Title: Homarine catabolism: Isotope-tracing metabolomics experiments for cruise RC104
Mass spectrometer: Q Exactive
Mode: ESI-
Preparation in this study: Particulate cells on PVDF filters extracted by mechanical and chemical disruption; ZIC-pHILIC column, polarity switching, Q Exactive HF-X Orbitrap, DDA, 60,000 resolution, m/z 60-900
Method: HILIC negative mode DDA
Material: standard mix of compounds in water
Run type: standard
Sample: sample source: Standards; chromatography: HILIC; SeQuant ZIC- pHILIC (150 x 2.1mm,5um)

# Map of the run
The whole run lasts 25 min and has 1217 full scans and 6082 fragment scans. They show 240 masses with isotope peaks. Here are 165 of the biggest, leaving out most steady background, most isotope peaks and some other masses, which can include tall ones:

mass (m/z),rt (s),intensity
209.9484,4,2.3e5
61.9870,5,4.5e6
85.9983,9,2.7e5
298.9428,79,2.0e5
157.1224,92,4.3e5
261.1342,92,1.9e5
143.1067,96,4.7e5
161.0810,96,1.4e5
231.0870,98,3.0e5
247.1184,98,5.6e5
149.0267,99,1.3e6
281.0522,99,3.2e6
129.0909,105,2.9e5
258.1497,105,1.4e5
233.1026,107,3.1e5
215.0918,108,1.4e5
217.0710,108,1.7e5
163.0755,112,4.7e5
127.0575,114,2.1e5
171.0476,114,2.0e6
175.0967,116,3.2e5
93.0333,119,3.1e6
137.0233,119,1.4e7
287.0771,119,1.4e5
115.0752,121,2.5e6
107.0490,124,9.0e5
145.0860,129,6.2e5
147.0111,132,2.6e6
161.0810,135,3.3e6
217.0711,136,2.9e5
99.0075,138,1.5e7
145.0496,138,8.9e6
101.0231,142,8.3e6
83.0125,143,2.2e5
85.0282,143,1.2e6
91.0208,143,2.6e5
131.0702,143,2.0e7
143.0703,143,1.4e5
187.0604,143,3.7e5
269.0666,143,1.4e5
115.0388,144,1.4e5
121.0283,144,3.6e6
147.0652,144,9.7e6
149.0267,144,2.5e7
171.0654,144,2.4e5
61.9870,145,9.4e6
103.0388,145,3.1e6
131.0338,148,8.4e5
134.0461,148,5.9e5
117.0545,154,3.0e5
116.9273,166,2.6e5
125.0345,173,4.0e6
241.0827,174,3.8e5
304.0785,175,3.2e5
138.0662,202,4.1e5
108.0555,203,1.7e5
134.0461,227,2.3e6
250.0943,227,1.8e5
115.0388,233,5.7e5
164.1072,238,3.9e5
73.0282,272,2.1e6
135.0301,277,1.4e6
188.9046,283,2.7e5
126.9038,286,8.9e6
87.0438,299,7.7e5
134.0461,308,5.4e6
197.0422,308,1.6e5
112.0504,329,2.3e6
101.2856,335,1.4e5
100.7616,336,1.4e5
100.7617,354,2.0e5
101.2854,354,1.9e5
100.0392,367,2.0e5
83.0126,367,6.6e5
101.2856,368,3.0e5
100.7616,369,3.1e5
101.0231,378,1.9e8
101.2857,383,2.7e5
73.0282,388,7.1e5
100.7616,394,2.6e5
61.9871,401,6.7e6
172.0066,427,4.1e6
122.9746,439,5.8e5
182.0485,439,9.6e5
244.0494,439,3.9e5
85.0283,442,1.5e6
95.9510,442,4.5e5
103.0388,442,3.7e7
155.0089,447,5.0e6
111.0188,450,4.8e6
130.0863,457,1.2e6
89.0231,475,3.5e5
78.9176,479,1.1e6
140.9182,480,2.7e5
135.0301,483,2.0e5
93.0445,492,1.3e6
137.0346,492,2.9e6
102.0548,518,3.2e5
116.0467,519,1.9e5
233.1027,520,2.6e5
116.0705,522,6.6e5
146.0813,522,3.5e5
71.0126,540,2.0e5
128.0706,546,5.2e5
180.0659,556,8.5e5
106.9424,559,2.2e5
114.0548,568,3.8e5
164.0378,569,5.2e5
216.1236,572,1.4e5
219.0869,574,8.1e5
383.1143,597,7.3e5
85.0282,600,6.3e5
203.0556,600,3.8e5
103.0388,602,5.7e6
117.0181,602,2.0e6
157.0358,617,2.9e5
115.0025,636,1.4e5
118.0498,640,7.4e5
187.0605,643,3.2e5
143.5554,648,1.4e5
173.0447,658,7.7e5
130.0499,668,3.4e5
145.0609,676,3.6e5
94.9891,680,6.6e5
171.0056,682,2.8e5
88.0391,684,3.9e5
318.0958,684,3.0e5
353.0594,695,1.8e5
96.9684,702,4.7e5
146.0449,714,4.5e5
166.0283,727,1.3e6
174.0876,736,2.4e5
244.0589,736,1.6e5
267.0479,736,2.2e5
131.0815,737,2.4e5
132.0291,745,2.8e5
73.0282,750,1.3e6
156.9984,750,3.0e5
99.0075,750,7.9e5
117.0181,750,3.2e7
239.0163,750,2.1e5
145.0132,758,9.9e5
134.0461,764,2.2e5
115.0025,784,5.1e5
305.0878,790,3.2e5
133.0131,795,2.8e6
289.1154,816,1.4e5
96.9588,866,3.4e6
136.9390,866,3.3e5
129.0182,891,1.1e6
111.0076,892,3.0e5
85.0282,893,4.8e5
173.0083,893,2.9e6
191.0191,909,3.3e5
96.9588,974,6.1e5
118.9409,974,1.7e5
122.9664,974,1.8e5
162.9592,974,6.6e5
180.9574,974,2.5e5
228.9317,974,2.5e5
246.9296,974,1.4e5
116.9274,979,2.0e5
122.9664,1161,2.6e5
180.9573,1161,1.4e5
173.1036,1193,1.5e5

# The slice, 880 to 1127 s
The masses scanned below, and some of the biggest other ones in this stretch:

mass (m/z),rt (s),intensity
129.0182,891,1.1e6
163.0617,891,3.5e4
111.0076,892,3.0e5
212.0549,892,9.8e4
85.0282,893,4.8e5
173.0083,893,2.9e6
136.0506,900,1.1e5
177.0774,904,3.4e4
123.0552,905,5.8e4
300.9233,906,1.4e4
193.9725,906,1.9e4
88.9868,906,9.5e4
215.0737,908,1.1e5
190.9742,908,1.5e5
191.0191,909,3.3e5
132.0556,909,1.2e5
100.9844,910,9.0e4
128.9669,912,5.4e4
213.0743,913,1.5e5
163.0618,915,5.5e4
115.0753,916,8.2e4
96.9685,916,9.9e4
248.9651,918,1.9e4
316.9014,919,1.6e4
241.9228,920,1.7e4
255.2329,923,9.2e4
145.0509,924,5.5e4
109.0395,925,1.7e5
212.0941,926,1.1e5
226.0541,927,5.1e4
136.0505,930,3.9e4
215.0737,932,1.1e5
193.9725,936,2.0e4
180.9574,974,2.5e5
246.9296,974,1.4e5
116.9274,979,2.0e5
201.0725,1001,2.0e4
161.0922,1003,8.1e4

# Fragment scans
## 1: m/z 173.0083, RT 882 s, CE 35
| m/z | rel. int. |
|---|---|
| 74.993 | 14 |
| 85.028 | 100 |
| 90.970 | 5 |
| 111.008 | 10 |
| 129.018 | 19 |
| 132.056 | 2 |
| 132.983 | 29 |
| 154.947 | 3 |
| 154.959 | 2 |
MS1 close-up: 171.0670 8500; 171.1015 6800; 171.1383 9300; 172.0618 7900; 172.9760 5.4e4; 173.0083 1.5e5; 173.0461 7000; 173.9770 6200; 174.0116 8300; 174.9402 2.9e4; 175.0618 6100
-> Best ion formula, uncertain: C6H5O6-. Another ion of the same compound would help confirm this.
Peaks:
  m/z 85.028 C4H5O2- (loss of C2O4)
  m/z 111.008 C5H3O3- (loss of CH2O3)
  m/z 129.018 C5H5O4- (loss of CO2)

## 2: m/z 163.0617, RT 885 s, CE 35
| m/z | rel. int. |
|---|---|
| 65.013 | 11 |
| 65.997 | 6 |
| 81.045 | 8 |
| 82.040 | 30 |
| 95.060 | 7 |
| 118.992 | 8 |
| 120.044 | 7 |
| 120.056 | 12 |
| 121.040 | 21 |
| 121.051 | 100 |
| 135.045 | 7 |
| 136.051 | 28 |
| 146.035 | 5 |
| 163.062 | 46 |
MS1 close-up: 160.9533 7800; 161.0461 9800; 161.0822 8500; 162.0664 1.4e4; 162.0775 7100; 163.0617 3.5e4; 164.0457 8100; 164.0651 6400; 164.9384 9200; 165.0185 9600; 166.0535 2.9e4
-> Best ion formula, uncertain: C7H7N4O-. Another ion of the same compound would help confirm this.
Peaks:
  m/z 65.013 C3HN2- (loss of C4H6N2O)
  m/z 65.997 C3NO- (loss of C4H7N3)
  m/z 81.045 C4H5N2- (loss of C3H2N2O)
  m/z 82.040 C3H4N3- (loss of C4H3NO)
  m/z 95.060 C5H7N2- (loss of C2N2O)
  m/z 120.056 C6H6N3- (loss of HNCO)
  m/z 121.040 C6H5N2O- (loss of CH2N2)
  m/z 121.051 C5H5N4- (loss of C2H2O)
  m/z 136.051 C6H6N3O- (loss of HCN)
  m/z 146.035 C7H4N3O- (loss of NH3)
  m/z 163.062 C7H7N4O- precursor

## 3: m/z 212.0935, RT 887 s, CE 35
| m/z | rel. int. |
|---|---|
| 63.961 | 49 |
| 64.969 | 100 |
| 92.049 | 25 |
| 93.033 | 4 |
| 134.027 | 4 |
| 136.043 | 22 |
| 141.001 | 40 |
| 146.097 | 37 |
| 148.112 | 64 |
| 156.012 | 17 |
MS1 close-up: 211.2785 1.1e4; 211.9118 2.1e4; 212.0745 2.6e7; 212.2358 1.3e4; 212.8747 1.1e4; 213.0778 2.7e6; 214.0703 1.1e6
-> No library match. No confident formula. Small ions: 148.112 C10H14N-, 146.097 C10H12N-. The spectrum may be mixed.

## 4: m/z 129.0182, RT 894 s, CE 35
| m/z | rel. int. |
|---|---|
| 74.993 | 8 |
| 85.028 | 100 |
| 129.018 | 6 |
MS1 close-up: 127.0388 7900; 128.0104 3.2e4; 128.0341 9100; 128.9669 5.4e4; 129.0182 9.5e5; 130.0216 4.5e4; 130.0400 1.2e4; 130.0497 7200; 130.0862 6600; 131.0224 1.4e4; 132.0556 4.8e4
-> Elutes with scan 1, which has this ion among its fragments, so it may be a piece formed before the scan. Without that clue: Best ion formula, uncertain: C5H5O4-.
Peaks:
  m/z 85.028 C4H5O2- (loss of CO2)
  m/z 129.018 C5H5O4- precursor

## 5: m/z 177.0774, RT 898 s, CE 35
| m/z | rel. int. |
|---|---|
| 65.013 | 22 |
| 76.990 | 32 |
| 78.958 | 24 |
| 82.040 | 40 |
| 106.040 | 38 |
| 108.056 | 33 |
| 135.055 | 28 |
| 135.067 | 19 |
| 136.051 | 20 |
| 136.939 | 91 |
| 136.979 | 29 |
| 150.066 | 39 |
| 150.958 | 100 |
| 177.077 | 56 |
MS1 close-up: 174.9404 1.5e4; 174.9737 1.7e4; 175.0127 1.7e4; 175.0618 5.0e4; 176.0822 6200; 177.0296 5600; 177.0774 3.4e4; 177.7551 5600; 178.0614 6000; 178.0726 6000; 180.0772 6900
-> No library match. No confident formula. Mass differences fit HCN to 150.066, C2H2O to 135.067.

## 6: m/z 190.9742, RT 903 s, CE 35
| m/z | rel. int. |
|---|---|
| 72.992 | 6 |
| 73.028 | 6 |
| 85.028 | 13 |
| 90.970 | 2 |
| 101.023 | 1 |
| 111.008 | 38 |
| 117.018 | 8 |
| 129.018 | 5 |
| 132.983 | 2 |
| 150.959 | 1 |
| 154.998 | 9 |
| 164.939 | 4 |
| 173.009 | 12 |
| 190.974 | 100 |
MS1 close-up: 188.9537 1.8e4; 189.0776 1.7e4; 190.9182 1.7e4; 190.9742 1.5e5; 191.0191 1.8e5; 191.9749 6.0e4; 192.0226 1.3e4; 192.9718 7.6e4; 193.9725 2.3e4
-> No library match. No confident formula. Mass differences fit HPO3 to 111.008. Small ions: 111.008 C5H3O3-, 72.992 C2HO3-. The spectrum may be mixed.

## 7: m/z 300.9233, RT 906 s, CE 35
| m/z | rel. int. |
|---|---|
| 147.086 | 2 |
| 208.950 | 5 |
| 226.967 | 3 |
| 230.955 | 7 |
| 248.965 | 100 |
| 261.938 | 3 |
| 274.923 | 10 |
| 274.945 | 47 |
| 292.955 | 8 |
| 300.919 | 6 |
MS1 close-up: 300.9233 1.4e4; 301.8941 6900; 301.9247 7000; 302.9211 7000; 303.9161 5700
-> Reads as inorganic or metal-containing ion.

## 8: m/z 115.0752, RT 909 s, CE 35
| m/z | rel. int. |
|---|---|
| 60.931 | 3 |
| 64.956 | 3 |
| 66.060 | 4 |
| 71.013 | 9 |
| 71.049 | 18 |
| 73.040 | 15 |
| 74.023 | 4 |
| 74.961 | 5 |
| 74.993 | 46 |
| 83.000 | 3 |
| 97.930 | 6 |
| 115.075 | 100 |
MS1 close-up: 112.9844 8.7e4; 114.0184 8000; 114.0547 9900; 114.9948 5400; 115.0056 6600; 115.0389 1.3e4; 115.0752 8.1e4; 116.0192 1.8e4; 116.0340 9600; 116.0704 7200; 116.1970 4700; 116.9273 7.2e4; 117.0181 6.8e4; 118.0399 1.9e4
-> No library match. No confident formula. Small ions: 73.040 C2H5N2O-, 71.013 C3H3O2-.

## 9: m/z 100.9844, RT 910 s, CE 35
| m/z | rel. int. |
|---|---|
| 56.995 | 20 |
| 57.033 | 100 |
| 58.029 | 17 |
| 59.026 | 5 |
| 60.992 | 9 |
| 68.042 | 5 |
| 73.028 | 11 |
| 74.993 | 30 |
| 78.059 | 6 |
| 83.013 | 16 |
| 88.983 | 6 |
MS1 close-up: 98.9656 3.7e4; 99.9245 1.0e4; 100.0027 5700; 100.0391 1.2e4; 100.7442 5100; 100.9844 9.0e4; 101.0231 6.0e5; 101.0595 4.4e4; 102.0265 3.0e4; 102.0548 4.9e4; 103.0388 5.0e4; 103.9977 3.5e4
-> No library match. No confident formula. The spectrum may be mixed.

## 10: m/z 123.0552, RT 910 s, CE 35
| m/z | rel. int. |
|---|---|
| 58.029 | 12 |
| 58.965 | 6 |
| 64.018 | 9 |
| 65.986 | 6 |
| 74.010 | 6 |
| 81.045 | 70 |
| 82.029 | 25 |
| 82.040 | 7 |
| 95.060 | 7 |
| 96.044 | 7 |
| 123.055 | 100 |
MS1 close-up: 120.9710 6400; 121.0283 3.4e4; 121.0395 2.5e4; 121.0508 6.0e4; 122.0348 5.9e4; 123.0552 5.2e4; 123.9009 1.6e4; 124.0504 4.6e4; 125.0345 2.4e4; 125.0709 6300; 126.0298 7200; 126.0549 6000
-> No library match. Formula candidates: C6H7N2O-, score 0.82. If right, neutral C6H8N2O, [M-H]-. Under C6H7N2O-: assigned ions: 96.044 C5H6NO-, 95.060 C5H7N2-, 82.029 C4H4NO-, 81.045 C4H5N2-, 64.018 C4H2N-, 58.029 C2H4NO-. Mass differences fit HCN to 96.044, CO to 95.060, C2H2O to 81.045.

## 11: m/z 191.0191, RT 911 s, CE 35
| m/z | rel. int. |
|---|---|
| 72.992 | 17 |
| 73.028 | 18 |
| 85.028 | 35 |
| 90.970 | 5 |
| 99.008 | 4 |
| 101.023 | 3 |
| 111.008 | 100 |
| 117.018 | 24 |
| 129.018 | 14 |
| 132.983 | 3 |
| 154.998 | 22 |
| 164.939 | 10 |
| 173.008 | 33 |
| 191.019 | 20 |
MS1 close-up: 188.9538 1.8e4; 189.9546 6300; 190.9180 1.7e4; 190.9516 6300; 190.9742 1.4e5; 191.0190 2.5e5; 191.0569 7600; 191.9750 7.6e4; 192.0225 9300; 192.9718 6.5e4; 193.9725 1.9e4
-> Best ion formula, uncertain: C6H7O7-. Another ion of the same compound would help confirm this.
Peaks:
  m/z 72.992 C2HO3-
  m/z 73.028 C3H5O2-
  m/z 85.028 C4H5O2-
  m/z 111.008 C5H3O3- (loss of CH4O4)
  m/z 117.018 C4H5O4- (loss of C2H2O3)
  m/z 129.018 C5H5O4- (loss of CH2O3)
  m/z 173.008 C6H5O6- (loss of H2O)
  m/z 191.019 C6H7O7- precursor

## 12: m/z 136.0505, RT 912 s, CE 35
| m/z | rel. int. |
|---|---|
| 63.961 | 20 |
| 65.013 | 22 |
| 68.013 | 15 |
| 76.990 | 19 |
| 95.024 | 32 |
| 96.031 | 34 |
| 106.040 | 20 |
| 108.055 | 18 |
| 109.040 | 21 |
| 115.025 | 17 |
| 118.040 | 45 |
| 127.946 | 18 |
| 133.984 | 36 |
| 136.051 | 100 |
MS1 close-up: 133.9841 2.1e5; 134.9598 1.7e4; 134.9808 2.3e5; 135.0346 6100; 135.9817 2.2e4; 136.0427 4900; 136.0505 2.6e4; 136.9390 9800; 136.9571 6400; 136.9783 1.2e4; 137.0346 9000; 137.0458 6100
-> Best ion formula, uncertain: C6H6N3O-. This scan alone may not settle the call. The spectrum may be mixed.
Peaks:
  m/z 65.013 C3HN2- (loss of C3H5NO)
  m/z 68.013 C3H2NO- (loss of C3H4N2)
  m/z 95.024 C4H3N2O- (loss of C2H3N)
  m/z 106.040 C5H4N3- (loss of CH2O)
  m/z 108.055 C5H6N3- (loss of CO)
  m/z 109.040 C5H5N2O- (loss of HCN)
  m/z 118.040 C6H4N3- (loss of H2O)
  m/z 136.051 C6H6N3O- precursor

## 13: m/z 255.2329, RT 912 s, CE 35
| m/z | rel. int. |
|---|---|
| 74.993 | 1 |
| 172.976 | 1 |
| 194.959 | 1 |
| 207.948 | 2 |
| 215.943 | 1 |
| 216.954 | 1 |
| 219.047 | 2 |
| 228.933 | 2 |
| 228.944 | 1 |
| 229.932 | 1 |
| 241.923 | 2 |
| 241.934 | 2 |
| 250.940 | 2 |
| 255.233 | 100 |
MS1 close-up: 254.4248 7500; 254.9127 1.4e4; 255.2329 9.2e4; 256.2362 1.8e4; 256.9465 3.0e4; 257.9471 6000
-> Composition C16H31O2-; not identified further.

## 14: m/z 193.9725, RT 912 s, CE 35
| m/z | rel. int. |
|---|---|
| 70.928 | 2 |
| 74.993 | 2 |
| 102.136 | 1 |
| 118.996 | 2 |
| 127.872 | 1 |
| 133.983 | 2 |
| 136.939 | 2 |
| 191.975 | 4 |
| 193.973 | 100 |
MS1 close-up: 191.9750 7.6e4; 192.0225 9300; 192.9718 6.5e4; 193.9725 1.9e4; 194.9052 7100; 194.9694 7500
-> Reads as inorganic or metal-containing ion.

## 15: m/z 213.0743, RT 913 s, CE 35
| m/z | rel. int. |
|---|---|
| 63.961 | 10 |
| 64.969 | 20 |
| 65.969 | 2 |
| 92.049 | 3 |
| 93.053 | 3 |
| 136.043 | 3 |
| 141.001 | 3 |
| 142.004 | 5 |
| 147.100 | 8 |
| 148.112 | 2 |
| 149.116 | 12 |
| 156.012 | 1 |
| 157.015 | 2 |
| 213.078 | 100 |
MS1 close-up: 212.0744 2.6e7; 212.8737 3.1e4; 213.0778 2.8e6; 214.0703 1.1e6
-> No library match. No confident formula. The spectrum may be mixed.

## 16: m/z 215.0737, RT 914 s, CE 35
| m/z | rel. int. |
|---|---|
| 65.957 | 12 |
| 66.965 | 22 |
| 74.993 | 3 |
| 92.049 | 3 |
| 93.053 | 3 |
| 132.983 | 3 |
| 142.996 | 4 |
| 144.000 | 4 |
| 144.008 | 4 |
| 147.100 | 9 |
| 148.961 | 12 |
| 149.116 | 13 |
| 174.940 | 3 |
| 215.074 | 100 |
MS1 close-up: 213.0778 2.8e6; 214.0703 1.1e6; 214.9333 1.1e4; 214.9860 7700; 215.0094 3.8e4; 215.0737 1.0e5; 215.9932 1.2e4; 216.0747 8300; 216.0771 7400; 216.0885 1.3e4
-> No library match. No confident formula.

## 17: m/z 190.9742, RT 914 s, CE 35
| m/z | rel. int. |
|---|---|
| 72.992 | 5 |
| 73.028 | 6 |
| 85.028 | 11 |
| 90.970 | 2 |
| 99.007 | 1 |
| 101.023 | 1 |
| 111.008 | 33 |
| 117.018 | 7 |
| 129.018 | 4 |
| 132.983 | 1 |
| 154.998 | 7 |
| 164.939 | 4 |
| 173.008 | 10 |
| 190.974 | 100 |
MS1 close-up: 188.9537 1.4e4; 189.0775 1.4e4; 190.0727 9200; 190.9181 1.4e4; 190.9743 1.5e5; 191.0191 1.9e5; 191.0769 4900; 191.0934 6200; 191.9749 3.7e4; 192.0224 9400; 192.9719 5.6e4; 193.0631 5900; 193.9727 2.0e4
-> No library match. No confident formula. Mass differences fit HPO3 to 111.008. Small ions: 111.008 C5H3O3-, 72.992 C2HO3-. The spectrum may be mixed.

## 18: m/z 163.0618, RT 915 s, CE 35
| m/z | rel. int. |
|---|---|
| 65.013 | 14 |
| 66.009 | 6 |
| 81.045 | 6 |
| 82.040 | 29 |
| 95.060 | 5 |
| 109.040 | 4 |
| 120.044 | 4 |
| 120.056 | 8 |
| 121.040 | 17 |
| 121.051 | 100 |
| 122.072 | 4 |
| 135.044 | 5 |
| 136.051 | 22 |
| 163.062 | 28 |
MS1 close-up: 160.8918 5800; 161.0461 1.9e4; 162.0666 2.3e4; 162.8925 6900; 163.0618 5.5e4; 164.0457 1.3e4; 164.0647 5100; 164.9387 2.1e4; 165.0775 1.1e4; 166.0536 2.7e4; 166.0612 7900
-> C7H7N4O-; most likely C7H8N4O as [M-H]-. No structure assigned. This scan alone may not settle the call.
Peaks:
  m/z 65.013 C3HN2- (loss of C4H6N2O)
  m/z 81.045 C4H5N2- (loss of C3H2N2O)
  m/z 82.040 C3H4N3- (loss of C4H3NO)
  m/z 95.060 C5H7N2- (loss of C2N2O)
  m/z 109.040 C5H5N2O- (loss of C2H2N2)
  m/z 120.056 C6H6N3- (loss of HNCO)
  m/z 121.040 C6H5N2O- (loss of CH2N2)
  m/z 121.051 C5H5N4- (loss of C2H2O)
  m/z 136.051 C6H6N3O- (loss of HCN)
  m/z 163.062 C7H7N4O- precursor
Candidates for C7H8N4O [M-H]-, with the chance of each:
  19% 2,5-dimethyl-1H-[1,2,4]triazolo[1,5-a]pyrimidin-7-one, Cc1cc(=O)n2[nH]c(C)nc2n1
  3% 2-amino-5-methyl-6H-pyrazolo[1,5-a]pyrimidin-7-one, CC1=Nc2cc(N)nn2C(=O)C1
  78% other

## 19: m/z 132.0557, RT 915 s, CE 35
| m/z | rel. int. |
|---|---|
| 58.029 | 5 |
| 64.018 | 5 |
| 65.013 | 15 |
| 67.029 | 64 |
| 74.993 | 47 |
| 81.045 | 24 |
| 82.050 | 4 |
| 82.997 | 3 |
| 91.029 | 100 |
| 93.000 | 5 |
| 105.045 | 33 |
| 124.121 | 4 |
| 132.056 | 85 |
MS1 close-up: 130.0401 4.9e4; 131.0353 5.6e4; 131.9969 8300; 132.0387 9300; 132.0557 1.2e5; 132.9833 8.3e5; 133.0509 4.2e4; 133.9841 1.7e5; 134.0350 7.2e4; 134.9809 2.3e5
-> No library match. No confident formula. Mass differences fit HCN to 105.045.

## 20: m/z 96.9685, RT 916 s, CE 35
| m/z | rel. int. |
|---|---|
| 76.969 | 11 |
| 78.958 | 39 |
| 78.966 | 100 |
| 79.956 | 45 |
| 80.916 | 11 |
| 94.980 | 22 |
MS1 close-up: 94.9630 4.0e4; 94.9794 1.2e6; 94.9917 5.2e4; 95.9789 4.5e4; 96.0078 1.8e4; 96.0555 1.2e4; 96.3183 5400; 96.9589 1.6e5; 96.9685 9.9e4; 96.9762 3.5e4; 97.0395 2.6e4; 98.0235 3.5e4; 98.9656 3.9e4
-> Reads as inorganic or metal-containing ion. The spectrum may be mixed.

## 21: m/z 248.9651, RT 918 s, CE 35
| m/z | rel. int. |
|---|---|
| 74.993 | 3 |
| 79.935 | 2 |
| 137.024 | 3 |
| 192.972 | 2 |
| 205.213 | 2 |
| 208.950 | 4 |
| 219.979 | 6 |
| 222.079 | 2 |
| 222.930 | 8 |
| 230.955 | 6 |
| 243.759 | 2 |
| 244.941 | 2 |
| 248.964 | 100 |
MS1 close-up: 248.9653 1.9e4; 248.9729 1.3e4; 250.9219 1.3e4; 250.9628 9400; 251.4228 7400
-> Reads as inorganic or metal-containing ion.

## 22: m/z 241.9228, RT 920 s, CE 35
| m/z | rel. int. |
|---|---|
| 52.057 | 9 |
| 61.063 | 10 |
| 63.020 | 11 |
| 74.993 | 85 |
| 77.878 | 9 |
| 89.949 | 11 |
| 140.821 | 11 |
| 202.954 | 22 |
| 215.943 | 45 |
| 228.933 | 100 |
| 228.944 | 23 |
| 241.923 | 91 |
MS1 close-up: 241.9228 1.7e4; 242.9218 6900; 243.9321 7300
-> Reads as inorganic or metal-containing ion.

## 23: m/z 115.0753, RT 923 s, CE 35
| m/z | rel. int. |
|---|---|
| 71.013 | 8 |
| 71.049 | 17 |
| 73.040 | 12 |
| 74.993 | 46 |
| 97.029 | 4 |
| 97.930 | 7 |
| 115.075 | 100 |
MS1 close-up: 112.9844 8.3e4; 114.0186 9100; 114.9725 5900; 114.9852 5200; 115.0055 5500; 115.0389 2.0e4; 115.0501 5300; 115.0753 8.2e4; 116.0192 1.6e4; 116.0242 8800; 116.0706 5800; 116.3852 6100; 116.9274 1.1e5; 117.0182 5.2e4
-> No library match. No confident formula. Small ions: 73.040 C2H5N2O-, 71.013 C3H3O2-.

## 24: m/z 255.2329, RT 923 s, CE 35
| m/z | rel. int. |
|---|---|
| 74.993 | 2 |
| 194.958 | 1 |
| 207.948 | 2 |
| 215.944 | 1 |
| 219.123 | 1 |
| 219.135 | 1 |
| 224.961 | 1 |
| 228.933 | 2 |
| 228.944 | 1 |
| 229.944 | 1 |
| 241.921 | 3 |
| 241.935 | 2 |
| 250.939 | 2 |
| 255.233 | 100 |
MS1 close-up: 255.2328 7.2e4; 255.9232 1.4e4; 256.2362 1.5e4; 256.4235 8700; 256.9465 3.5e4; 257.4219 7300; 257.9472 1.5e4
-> Composition C16H31O2-; not identified further.

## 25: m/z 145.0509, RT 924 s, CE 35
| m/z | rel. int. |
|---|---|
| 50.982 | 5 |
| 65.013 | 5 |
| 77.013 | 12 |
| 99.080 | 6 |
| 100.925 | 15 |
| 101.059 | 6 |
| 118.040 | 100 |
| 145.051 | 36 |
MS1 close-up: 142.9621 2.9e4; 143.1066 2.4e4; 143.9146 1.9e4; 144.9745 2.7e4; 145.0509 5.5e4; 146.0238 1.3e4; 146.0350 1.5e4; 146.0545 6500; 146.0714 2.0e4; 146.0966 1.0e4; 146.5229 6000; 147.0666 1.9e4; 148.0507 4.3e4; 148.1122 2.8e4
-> C7H5N4-; most likely C7H6N4 as [M-H]-. No structure assigned. This scan alone may not settle the call.
Peaks:
  m/z 65.013 C3HN2- (loss of C4H4N2)
  m/z 77.013 C4HN2- (loss of C3H4N2)
  m/z 118.040 C6H4N3- (loss of HCN)
  m/z 145.051 C7H5N4- precursor

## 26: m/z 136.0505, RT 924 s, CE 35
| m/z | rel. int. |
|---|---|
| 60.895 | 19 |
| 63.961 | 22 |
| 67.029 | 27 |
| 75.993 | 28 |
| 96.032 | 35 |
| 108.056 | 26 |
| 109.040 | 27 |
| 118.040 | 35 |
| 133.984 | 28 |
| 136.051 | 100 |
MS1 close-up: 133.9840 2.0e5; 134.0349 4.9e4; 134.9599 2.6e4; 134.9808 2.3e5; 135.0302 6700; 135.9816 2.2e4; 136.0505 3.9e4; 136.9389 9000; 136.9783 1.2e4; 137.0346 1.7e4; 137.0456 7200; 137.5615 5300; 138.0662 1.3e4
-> Best ion formula, uncertain: C6H6N3O-.
Peaks:
  m/z 67.029 C3H3N2- (loss of C3H3NO)
  m/z 108.056 C5H6N3- (loss of CO)
  m/z 109.040 C5H5N2O- (loss of HCN)
  m/z 118.040 C6H4N3- (loss of H2O)
  m/z 136.051 C6H6N3O- precursor

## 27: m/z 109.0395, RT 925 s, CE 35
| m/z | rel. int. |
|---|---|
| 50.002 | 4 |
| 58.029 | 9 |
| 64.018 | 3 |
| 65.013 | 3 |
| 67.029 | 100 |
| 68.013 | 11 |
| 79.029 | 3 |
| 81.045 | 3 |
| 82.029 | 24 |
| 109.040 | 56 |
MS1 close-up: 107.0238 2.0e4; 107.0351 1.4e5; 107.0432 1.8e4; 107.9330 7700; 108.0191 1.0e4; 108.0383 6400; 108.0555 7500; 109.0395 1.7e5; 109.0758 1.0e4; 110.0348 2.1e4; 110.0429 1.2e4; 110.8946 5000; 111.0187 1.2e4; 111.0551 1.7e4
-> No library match. No confident formula. Mass differences fit HCN to 82.029, C2H2O to 67.029. Small ions: 68.013 C3H2NO-, 67.029 C3H3N2-.

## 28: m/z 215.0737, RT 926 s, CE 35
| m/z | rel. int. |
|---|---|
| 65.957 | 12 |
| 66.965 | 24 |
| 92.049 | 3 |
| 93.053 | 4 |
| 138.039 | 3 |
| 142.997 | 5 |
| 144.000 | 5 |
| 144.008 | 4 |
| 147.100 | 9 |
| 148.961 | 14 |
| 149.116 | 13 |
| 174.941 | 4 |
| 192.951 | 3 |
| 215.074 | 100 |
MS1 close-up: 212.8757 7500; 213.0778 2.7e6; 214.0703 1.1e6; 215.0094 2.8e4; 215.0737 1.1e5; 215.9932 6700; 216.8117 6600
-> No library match. No confident formula.

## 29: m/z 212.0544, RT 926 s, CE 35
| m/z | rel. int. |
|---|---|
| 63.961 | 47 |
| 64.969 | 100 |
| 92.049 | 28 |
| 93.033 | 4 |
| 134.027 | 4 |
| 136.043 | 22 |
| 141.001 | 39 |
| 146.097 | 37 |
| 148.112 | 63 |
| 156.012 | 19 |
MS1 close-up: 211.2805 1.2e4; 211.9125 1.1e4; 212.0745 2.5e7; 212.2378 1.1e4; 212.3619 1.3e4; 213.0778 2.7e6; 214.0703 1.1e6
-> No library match. No confident formula. The spectrum may be mixed.

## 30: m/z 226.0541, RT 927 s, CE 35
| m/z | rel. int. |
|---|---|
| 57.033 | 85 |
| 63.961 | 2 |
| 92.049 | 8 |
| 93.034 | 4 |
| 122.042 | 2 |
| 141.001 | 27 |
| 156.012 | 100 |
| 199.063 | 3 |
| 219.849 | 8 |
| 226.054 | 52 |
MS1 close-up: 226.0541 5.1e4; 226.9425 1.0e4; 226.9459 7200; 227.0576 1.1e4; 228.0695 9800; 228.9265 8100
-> Tentatively N-(3-oxobutyl)benzenesulfonamide, CC(=O)CCNS(=O)(=O)c1ccccc1 (C10H13NO3S, [M-H]-). Class: Benzene and substituted derivatives.
Peaks:
  m/z 57.033 C3H5O-
  m/z 92.049 C6H6N-
  m/z 93.034 C6H5O-
  m/z 141.001 C6H5O2S- (loss of C4H7NO)
  m/z 156.012 C6H6NO2S- (loss of C4H6O)
  m/z 226.054 C10H12NO3S- precursor
Candidates for C10H13NO3S [M-H]-, with the chance of each:
  54% N-(3-oxobutyl)benzenesulfonamide, CC(=O)CCNS(=O)(=O)c1ccccc1
  3% CC(C=O)CNS(=O)(=O)c1ccccc1 (in silico)
  43% other

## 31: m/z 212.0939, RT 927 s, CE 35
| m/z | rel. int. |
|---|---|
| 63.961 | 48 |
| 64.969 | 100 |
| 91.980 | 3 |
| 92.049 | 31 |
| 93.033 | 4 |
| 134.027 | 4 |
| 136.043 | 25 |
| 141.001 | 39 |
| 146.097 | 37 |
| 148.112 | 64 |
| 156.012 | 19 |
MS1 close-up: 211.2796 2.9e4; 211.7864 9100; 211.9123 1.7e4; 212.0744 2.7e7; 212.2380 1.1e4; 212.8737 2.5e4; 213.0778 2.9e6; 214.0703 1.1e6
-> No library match. No confident formula. Small ions: 148.112 C10H14N-, 146.097 C10H12N-. The spectrum may be mixed.

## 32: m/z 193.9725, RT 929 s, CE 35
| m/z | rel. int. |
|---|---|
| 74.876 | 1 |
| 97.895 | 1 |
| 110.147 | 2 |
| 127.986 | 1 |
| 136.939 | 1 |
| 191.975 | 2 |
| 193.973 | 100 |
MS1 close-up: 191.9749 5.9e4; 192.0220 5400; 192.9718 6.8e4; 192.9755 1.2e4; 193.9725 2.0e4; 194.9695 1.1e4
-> Reads as inorganic or metal-containing ion.

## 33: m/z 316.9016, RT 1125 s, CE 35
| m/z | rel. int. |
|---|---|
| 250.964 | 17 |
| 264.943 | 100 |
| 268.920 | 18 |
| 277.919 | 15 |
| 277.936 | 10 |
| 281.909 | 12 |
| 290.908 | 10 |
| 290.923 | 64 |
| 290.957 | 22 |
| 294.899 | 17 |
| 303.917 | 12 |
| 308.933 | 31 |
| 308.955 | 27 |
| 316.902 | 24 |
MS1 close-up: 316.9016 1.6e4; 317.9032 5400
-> Reads as inorganic or metal-containing ion.

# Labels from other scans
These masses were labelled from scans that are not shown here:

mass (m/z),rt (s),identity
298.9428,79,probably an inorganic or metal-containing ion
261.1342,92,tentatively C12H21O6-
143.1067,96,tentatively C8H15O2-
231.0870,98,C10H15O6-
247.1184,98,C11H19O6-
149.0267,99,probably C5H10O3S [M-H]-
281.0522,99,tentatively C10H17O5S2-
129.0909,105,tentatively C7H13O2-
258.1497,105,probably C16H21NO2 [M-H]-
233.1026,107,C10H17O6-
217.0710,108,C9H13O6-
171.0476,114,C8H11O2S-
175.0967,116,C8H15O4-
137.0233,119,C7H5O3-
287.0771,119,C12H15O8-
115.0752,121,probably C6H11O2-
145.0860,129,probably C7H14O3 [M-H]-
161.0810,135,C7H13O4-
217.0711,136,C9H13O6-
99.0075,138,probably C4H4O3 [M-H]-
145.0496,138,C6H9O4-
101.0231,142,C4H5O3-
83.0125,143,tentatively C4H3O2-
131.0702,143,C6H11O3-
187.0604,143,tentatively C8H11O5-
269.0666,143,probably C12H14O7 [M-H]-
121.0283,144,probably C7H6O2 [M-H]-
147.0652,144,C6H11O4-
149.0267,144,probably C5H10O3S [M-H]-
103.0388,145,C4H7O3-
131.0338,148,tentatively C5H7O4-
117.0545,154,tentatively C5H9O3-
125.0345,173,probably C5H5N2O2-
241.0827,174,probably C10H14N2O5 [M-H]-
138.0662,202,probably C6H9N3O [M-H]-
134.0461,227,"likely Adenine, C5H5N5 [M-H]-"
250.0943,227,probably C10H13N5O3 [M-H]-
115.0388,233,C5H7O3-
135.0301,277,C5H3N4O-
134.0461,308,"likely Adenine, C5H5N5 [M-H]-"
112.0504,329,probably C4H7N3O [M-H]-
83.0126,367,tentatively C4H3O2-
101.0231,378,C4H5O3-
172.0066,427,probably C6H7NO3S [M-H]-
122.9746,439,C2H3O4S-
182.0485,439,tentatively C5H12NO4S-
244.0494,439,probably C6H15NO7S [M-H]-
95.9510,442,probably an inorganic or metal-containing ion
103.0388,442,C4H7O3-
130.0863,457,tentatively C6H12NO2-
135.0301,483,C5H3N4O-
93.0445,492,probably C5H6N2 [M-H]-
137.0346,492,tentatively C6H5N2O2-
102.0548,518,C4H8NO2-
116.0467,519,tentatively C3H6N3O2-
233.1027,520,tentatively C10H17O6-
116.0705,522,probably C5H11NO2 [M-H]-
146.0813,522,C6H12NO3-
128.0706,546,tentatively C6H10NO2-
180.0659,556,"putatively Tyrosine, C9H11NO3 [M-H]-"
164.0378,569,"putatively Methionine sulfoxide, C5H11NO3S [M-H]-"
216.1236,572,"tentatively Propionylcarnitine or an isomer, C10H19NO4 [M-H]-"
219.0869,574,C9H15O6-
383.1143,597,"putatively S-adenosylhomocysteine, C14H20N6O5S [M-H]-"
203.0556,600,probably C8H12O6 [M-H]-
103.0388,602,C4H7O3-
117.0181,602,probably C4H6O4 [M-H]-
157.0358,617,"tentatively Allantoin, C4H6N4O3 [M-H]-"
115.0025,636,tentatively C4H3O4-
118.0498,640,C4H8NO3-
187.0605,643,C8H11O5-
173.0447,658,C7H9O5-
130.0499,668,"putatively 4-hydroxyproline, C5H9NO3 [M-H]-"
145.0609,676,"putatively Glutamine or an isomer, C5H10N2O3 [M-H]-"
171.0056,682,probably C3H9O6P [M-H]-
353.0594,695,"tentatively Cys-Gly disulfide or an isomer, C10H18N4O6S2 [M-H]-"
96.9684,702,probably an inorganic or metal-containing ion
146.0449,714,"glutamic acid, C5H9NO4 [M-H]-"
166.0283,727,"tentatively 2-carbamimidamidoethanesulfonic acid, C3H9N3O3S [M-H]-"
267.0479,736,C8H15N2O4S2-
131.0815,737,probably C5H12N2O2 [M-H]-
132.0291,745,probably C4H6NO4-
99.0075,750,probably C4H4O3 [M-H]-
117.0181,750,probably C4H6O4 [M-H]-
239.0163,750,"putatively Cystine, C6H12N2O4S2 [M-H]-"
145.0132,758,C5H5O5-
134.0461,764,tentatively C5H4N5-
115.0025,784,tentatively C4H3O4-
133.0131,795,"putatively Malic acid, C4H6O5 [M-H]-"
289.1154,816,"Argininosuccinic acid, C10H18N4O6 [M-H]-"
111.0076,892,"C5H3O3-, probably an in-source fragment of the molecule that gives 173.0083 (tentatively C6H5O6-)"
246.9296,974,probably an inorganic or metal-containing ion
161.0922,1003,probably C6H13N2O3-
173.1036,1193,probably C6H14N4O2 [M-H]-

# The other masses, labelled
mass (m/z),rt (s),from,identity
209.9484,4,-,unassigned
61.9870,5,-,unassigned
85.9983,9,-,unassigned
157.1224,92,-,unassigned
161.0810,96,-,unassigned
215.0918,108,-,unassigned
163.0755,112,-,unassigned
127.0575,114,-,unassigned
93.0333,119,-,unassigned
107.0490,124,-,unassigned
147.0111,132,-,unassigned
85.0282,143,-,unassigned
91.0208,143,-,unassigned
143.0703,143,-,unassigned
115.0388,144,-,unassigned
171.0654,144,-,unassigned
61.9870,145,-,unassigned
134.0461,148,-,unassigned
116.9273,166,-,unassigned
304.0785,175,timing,probably [M+NO3]- of the molecule that gives 241.0827 (C10H14N2O5)
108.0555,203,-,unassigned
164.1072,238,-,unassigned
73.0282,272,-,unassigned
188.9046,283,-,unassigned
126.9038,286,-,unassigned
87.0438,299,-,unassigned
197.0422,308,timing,probably [M+NO3]- of the molecule that gives 134.0461 (likely Adenine)
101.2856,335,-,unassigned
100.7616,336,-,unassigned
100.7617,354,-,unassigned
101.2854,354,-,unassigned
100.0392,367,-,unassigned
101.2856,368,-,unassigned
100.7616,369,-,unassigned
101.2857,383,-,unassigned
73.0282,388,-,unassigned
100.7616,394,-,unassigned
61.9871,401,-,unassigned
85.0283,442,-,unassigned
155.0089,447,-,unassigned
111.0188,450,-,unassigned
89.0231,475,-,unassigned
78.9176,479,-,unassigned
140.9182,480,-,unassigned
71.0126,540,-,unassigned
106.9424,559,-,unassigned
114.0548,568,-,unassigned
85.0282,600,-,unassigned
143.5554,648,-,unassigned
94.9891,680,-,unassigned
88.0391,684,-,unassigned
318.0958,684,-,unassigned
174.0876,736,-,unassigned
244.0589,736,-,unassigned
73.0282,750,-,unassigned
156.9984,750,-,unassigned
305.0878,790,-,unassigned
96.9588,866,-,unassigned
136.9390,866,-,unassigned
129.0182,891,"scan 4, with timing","C5H5O4-, probably an in-source fragment of the molecule that gives 173.0083 (tentatively C6H5O6-)"
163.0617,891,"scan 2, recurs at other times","tentatively C7H7N4O- (perhaps background, or a peak's tail)"
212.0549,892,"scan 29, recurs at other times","unassigned (perhaps background, or a peak's tail)"
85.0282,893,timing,probably an in-source fragment of the molecule that gives 173.0083 (tentatively C6H5O6-)
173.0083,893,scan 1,tentatively C6H5O6-
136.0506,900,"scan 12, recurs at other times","tentatively C6H6N3O- (the spectrum may be mixed) (perhaps background, or a peak's tail)"
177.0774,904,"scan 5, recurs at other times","unassigned (perhaps background, or a peak's tail)"
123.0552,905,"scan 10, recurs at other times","unassigned (perhaps background, or a peak's tail)"
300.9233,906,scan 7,probably an inorganic or metal-containing ion
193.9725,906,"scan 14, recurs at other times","probably an inorganic or metal-containing ion (perhaps background, or a peak's tail)"
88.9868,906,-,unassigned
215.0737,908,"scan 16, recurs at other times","unassigned (perhaps background, or a peak's tail)"
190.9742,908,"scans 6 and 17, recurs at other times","unassigned (perhaps background, or a peak's tail)"
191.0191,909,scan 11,tentatively C6H7O7-
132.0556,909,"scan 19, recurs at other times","unassigned (perhaps background, or a peak's tail)"
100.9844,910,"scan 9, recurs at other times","unassigned (perhaps background, or a peak's tail)"
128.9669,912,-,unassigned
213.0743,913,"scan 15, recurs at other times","unassigned (perhaps background, or a peak's tail)"
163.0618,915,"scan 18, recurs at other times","probably C7H8N4O [M-H]- (perhaps background, or a peak's tail)"
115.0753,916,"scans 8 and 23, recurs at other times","unassigned (perhaps background, or a peak's tail)"
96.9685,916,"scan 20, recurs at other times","probably an inorganic or metal-containing ion (perhaps background, or a peak's tail)"
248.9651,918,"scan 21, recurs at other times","probably an inorganic or metal-containing ion (perhaps background, or a peak's tail)"
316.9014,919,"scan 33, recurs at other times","probably an inorganic or metal-containing ion (perhaps background, or a peak's tail)"
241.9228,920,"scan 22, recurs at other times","probably an inorganic or metal-containing ion (perhaps background, or a peak's tail)"
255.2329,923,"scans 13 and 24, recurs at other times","probably C16H31O2- (perhaps background, or a peak's tail)"
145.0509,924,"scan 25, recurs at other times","probably C7H6N4 [M-H]- (perhaps background, or a peak's tail)"
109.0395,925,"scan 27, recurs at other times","unassigned (perhaps background, or a peak's tail)"
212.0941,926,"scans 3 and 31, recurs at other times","unassigned (perhaps background, or a peak's tail)"
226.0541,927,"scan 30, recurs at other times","tentatively N-(3-oxobutyl)benzenesulfonamide, C10H13NO3S [M-H]- (perhaps background, or a peak's tail)"
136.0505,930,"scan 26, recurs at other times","tentatively C6H6N3O- (perhaps background, or a peak's tail)"
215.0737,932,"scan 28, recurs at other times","unassigned (perhaps background, or a peak's tail)"
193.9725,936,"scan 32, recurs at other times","probably an inorganic or metal-containing ion (perhaps background, or a peak's tail)"
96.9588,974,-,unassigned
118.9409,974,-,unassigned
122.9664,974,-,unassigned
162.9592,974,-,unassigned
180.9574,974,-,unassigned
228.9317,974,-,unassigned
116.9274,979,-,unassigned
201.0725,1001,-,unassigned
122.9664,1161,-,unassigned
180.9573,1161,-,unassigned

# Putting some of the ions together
- At 174 s, 2 masses probably come from one molecule, C10H14N2O5: 241.0827 [M-H]- and 304.0785 [M+NO3]-.
- At 308 s, 2 masses probably come from one molecule, likely Adenine (C5H5N5): 134.0461 [M-H]- and 197.0422 [M+NO3]-.